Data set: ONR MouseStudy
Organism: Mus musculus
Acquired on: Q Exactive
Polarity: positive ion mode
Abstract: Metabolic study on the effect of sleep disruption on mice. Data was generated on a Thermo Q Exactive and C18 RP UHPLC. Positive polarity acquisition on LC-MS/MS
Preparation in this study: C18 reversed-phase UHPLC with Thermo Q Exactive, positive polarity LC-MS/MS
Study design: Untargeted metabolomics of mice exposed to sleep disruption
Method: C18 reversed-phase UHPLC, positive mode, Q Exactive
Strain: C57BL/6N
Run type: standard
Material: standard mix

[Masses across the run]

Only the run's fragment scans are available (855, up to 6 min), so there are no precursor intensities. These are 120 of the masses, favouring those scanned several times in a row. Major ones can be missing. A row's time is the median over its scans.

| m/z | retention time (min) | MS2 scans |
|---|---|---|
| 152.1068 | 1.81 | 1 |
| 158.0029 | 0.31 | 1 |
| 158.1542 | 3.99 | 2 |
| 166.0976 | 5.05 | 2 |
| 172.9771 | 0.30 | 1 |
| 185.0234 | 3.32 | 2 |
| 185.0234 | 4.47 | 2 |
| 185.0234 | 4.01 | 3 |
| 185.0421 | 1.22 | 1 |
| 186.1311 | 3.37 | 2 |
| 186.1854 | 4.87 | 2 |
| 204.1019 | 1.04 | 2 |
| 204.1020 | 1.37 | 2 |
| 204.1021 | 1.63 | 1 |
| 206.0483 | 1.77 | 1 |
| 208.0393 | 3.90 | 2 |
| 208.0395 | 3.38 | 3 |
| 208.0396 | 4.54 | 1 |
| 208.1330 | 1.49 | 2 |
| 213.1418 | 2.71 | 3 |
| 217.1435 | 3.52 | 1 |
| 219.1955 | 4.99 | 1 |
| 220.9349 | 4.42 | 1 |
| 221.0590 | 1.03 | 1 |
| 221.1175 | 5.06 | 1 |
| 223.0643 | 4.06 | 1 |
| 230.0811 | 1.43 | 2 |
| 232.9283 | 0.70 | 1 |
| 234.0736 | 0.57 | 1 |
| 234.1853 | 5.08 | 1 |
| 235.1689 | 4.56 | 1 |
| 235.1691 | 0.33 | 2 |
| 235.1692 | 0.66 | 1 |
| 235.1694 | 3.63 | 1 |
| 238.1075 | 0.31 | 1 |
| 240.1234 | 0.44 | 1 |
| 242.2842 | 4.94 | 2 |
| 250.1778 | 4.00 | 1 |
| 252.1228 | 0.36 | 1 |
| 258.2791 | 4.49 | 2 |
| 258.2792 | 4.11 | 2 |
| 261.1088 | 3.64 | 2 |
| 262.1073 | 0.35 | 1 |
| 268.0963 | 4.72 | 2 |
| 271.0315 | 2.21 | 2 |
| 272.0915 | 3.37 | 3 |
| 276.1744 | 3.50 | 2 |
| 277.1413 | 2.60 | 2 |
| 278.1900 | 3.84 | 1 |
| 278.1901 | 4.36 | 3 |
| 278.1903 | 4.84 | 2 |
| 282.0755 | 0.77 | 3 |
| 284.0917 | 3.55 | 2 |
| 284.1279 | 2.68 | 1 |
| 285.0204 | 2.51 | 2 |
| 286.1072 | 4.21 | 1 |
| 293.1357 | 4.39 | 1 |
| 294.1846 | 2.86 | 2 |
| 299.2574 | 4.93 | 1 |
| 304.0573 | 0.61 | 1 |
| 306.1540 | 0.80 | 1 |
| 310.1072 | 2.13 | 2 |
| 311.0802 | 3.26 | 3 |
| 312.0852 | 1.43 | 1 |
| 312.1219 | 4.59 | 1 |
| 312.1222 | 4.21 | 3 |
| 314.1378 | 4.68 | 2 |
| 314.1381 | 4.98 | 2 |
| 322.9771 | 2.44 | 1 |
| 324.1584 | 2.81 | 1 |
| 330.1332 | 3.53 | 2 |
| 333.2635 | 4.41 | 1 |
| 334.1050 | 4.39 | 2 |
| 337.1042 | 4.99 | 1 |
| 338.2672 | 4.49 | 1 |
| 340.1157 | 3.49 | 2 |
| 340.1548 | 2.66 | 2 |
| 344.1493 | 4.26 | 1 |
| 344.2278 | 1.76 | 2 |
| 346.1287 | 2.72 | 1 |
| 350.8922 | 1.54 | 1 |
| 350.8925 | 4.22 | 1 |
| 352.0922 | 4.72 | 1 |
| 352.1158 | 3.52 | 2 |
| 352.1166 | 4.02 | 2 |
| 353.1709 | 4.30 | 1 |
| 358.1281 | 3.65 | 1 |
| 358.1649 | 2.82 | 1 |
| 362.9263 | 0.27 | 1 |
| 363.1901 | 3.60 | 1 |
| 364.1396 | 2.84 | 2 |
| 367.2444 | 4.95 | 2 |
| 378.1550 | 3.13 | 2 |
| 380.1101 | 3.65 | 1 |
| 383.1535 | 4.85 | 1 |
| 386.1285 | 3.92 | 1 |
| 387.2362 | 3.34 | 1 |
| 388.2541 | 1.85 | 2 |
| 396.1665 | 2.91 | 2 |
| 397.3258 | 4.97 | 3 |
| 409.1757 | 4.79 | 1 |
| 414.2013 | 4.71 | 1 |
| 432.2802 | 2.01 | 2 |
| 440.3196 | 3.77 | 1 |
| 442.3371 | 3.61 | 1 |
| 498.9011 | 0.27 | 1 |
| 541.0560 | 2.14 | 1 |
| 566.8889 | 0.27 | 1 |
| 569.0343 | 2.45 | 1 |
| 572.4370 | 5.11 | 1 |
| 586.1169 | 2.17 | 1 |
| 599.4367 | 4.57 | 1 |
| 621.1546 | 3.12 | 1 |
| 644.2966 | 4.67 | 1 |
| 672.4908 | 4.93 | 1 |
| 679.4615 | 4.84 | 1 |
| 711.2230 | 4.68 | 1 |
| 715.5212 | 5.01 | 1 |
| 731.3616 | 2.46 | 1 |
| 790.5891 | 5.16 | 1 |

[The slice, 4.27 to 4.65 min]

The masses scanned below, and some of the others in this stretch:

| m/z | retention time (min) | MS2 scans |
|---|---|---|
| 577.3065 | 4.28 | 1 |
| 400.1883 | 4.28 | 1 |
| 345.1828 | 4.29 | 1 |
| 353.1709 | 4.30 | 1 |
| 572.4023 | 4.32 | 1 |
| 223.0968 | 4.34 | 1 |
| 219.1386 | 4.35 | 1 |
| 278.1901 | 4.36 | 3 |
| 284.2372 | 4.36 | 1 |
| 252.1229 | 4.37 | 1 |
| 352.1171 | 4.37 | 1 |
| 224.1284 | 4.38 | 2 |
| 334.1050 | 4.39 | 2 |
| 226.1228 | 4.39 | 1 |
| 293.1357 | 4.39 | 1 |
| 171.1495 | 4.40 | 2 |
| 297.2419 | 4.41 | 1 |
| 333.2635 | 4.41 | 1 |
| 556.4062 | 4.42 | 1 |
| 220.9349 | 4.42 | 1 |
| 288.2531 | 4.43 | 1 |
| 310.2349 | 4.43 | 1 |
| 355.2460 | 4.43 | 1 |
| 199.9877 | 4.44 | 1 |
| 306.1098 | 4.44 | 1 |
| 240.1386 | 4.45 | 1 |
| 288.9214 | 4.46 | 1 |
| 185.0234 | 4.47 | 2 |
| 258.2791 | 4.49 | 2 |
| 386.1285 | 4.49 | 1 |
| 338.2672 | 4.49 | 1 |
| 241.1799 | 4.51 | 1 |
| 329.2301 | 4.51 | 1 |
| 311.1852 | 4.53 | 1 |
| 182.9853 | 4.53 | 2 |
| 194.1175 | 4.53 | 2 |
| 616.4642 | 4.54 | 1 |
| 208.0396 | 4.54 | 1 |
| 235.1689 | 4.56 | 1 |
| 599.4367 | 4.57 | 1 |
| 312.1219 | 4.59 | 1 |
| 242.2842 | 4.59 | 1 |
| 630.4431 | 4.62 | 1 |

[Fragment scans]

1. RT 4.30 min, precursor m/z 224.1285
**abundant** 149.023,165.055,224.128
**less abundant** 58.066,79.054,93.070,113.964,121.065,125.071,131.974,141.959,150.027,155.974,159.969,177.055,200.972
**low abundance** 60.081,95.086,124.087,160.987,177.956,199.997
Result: The ion is C12H18NO3+. This scan alone may not settle the call.

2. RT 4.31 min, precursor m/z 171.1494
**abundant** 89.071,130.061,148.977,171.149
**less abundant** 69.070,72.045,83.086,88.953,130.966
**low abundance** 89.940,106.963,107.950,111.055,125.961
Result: The ion is C9H19N2O+. This scan alone may not settle the call. Some main peaks are unassigned, so the spectrum may be mixed.

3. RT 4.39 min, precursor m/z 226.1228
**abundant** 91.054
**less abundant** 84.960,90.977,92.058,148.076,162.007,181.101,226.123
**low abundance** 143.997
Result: Ion formula probably C15H16NO+. This spectrum alone may not be enough to confirm it. Confidence 0.67.
Peak assignments: 226.123 C15H16NO+ (precursor) | 181.101 C14H13+ (CH3NO lost) | 148.076 C9H10NO+ (C6H6 lost) | 91.054 C7H7+

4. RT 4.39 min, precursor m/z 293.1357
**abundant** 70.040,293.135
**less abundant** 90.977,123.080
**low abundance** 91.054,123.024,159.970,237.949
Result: Low-mass fragments fit 123.080 C8H11O+, 91.054 C7H7+. Possible markers: 91.054 (benzyl or tropylium).

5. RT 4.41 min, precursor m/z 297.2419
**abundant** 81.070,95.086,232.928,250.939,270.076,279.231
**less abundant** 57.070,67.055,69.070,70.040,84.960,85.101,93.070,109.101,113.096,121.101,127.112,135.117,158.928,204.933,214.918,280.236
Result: The ion is C18H33O3+. Confidence 0.99.
Peak assignments: 279.231 C18H31O2+ (H2O lost) | 135.117 C10H15+ | 127.112 C8H15O+ | 121.101 C9H13+ | 113.096 C7H13O+ | 109.101 C8H13+ | 95.086 C7H11+ | 93.070 C7H9+ | 85.101 C6H13+ | 81.070 C6H9+ | 69.070 C5H9+ | 67.055 C5H7+ | 57.070 C4H9+

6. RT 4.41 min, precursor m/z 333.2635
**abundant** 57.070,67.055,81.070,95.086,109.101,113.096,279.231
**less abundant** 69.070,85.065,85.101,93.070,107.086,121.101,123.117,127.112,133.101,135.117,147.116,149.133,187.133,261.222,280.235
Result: Level 3: related to FA 18:1;O2, with +H2O (+18.0106 Da). 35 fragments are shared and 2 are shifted. That gives C18H37O5+. Suggests water added: a hydrated form, or a less dehydrated ion of the same compound. The scaffold is a hypothesis.
Peak assignments: 279.231 C18H31O2+ (3 H2O lost) | 261.222 C18H29O+ | 187.133 C10H19O3+ | 149.133 C11H17+ | 147.116 C11H15+ | 135.117 C10H15+ | 133.101 C10H13+ | 127.112 C8H15O+ | 123.117 C9H15+ | 121.101 C9H13+ | 113.096 C7H13O+ | 109.101 C8H13+ | 107.086 C8H11+ | 95.086 C7H11+ | 93.070 C7H9+ | 85.101 C6H13+ | 85.065 C5H9O+ | 81.070 C6H9+ | 69.070 C5H9+ | 67.055 C5H7+ | 57.070 C4H9+

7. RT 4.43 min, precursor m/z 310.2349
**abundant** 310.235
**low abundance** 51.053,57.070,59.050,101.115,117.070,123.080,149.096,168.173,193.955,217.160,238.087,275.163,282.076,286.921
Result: The ion is C16H33NNaO3+. This ion alone may not settle the call.

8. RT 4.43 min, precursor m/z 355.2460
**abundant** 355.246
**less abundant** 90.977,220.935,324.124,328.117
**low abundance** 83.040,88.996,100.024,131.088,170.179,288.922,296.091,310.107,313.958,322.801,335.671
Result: The ion is C18H36NaO5+. This ion alone may not settle the call.

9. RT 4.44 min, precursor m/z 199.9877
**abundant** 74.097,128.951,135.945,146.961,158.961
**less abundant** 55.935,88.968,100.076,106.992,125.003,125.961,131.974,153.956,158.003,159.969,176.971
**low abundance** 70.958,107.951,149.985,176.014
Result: Reads as inorganic or metal-containing ion. Confidence 0.80.

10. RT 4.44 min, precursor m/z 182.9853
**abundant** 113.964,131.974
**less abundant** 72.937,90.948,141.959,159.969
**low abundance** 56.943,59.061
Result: Reads as inorganic or metal-containing ion. Confidence 0.80.

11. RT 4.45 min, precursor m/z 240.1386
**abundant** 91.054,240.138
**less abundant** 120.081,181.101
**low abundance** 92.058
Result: [M+H]+ of C16H17NO; best candidate, uncertain: N,N-dibenzylacetamide, CC(=O)N(Cc1ccccc1)Cc1ccccc1. Confidence 0.58. Class: Benzene and substituted derivatives.
Ranked candidates for C16H17NO [M+H]+: N,N-dibenzylacetamide, CC(=O)N(Cc1ccccc1)Cc1ccccc1 (0.58) | none of these (0.42)
Peak assignments: 240.138 C16H18NO+ (precursor) | 181.101 C14H13+ (C2H5NO lost) | 120.081 C8H10N+ | 91.054 C7H7+

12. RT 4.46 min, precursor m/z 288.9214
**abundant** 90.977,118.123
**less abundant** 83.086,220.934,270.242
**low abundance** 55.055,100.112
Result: Reads as inorganic or metal-containing ion. This scan alone may not settle the call. Confidence 0.78.

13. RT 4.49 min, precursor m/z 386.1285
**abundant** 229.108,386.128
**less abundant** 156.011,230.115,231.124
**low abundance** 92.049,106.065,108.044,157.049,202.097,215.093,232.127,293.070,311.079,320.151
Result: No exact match. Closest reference: Sulfapyrazole, Cc1cc(NS(=O)(=O)c2ccc(N)cc2)n(-c2ccccc2)n1 ([M+H]+ 329.1067), shifted by +57.0215 (+C2H3NO). 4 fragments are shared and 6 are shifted. Formula C18H19N5O3S, [M+H]+. The formula is firmer than the structure.
Peak assignments: 386.128 C18H20N5O3S+ (precursor) | 293.070 C12H13N4O3S+ (C6H7N lost) | 231.124 C12H15N4O+ | 230.115 C12H14N4O+• | 229.108 C12H13N4O+ | 215.093 C11H11N4O+ | 202.097 C11H12N3O+ | 156.011 C6H6NO2S+ | 108.044 C6H6NO+ | 106.065 C7H8N+ | 92.049 C6H6N+

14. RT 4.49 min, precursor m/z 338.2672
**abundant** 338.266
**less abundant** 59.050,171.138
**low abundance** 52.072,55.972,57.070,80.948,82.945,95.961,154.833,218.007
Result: Low-mass fragments fit 171.138 C10H19O2+, 59.050 C3H7O+, 57.070 C4H9+. Candidate ion formulas, none certain: C20H36NO3+ 0.26.

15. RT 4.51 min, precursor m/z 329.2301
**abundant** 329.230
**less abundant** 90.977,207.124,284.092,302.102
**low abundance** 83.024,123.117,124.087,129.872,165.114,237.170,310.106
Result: Low-mass fragments fit 165.114 C8H13N4+, 124.087 C6H10N3+, 123.117 C9H15+, 83.024 C3H3N2O+.

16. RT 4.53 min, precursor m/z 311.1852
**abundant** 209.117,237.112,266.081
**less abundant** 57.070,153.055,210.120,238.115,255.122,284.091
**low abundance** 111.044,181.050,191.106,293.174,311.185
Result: C17H27O5+; most likely C17H26O5 as [M+H]+. No structure assigned. This scan alone may not settle the call. Confidence 0.83.
Peak assignments: 311.185 C17H27O5+ (precursor) | 293.174 C17H25O4+ (H2O lost) | 255.122 C13H19O5+ (C4H8 lost) | 237.112 C13H17O4+ (C4H10O lost) | 209.117 C12H17O3+ | 191.106 C12H15O2+ | 181.050 C9H9O4+ | 153.055 C8H9O3+ | 111.044 C6H7O2+ | 57.070 C4H9+

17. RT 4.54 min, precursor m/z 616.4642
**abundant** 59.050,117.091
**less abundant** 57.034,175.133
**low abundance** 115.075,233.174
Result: [M+NH4]+ of C30H62O11, probably PPG (10), CC(O)COC(C)COC(C)COC(C)COC(C)COC(C)COC(C)COC(C)COC(C)COC(C)CO. Confidence 0.81. Class: Organooxygen compounds.
Ranked candidates for C30H62O11 [M+NH4]+: PPG (10), CC(O)COC(C)COC(C)COC(C)COC(C)COC(C)COC(C)COC(C)COC(C)COC(C)CO (0.81) | CC(O)COC(C)COC(C)COC(C)COC(C)COCC(C)OCC(C)OCC(C)OCC(C)OCC(C)O (0.06) | none of these (0.13)
Peak assignments: 233.174 C12H25O4+ | 175.133 C9H19O3+ | 117.091 C6H13O2+ | 115.075 C6H11O2+ | 59.050 C3H7O+ | 57.034 C3H5O+

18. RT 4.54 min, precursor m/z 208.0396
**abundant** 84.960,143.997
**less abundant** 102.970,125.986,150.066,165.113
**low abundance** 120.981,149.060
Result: Likely calcium adduct ion: CaC7H10N3O2+. Confidence 0.80.

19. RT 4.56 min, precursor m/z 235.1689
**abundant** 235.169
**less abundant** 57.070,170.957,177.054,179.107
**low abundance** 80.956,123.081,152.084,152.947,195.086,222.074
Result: C15H23O2+; most likely C15H22O2 as [M+H]+. No structure assigned. This scan alone may not settle the call. Confidence 0.79.
Peak assignments: 235.169 C15H23O2+ (precursor) | 179.107 C11H15O2+ (C4H8 lost) | 152.084 C9H12O2+• | 123.081 C8H11O+ | 57.070 C4H9+

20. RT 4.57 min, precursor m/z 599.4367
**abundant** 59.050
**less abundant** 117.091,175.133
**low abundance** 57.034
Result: Comes out with scan 17, and together they fit one molecule, C30H62O11, as [M+NH4]+ there and [M+H]+ here. [M+H]+, C30H62O11, CC(O)COC(C)COC(C)COC(C)COC(C)COC(C)COC(C)COC(C)COC(C)COC(C)CO, PPG (10) [level 2]. Belongs to Organic oxygen compounds > Organooxygen compounds.
Peak assignments: 175.133 C9H19O3+ | 117.091 C6H13O2+ | 59.050 C3H7O+ | 57.034 C3H5O+

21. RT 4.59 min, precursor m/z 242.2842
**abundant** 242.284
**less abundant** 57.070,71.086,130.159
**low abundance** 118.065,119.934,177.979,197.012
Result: The ion is C16H36N+. Confidence 1.00. Class: Organonitrogen compounds.
Peak assignments: 242.284 C16H36N+ (precursor) | 130.159 C8H20N+ | 71.086 C5H11+ | 57.070 C4H9+

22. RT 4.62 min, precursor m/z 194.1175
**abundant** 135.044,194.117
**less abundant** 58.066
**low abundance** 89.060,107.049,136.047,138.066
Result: [M]+ of C11H16NO2; best candidate, uncertain: (4-carboxyphenyl)methyl-trimethylazanium, C[N+](C)(C)Cc1ccc(C(=O)O)cc1. Confidence 0.56.
Ranked candidates for C11H16NO2 [M]+: (4-carboxyphenyl)methyl-trimethylazanium, C[N+](C)(C)Cc1ccc(C(=O)O)cc1 (0.56) | (3-carboxyphenyl)methyl-trimethylazanium, C[N+](C)(C)Cc1cccc(C(=O)O)c1 (0.06) | none of these (0.38)
Peak assignments: 194.117 C11H16NO2+ (precursor) | 135.044 C8H7O2+ (C3H9N lost) | 107.049 C7H7O+ (C4H9NO lost) | 58.066 C3H8N+

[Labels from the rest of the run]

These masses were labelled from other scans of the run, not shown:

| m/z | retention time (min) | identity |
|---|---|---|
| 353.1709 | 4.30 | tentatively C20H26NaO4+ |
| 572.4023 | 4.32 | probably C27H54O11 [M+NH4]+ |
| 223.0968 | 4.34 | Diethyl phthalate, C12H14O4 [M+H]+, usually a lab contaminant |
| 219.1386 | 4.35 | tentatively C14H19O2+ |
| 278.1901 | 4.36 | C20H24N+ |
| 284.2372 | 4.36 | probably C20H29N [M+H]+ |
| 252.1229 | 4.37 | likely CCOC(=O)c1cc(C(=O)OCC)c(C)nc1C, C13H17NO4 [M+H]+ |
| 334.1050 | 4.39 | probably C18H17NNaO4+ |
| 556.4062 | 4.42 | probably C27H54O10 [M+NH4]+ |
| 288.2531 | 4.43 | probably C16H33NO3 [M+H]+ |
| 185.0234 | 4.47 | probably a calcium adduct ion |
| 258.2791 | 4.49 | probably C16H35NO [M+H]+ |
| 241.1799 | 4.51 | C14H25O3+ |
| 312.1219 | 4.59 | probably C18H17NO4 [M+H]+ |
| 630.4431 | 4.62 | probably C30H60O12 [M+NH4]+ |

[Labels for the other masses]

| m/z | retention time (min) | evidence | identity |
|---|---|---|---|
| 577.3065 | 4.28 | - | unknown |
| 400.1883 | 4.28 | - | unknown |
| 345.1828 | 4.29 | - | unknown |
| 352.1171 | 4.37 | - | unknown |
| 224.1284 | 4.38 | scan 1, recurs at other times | probably C12H18NO3+ (perhaps background, or a peak's tail) |
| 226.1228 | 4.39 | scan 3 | tentatively C15H16NO+ |
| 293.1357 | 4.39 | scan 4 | unknown |
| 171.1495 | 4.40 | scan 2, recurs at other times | probably C9H19N2O+ (the spectrum may be mixed) (perhaps background, or a peak's tail) |
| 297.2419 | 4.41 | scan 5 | C18H33O3+ |
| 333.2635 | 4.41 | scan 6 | C18H37O5+ |
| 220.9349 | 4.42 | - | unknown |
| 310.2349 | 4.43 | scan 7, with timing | probably [M+Na]+ of the molecule that gives 288.2531 (C16H33NO3) |
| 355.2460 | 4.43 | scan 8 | probably C18H36NaO5+ |
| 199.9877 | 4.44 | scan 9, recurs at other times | probably an inorganic or metal-containing ion (perhaps background, or a peak's tail) |
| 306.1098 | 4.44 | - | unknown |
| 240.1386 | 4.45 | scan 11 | tentatively N,N-dibenzylacetamide, C16H17NO [M+H]+ |
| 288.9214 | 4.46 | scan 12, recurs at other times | probably an inorganic or metal-containing ion (perhaps background, or a peak's tail) |
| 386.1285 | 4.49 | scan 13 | probably C18H19N5O3S [M+H]+ |
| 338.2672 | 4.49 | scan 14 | unknown |
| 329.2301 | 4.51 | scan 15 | unknown |
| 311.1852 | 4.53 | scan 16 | probably C17H26O5 [M+H]+ |
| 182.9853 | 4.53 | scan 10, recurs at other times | probably an inorganic or metal-containing ion (perhaps background, or a peak's tail) |
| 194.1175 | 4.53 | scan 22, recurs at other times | tentatively (4-carboxyphenyl)methyl-trimethylazanium, C11H16NO2 [M]+, usually a lab contaminant (perhaps background, or a peak's tail) |
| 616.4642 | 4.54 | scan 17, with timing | probably [M+NH4]+ of the molecule that gives 599.4367 (putatively PPG (10)), usually a lab contaminant |
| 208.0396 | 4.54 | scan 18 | probably a calcium adduct ion |
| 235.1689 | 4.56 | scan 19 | probably C15H22O2 [M+H]+ |
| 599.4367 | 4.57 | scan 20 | putatively PPG (10), C30H62O11 [M+H]+, usually a lab contaminant |
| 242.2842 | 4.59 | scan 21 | C16H36N+ |

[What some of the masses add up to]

- At 4.43 min, 2 masses probably come from one molecule, C16H33NO3: 288.2531 [M+H]+ and 310.2349 [M+Na]+.
- At 4.57 min, 2 masses probably come from one molecule, putatively PPG (10) (C30H62O11), usually a lab contaminant: 599.4367 [M+H]+ and 616.4642 [M+NH4]+.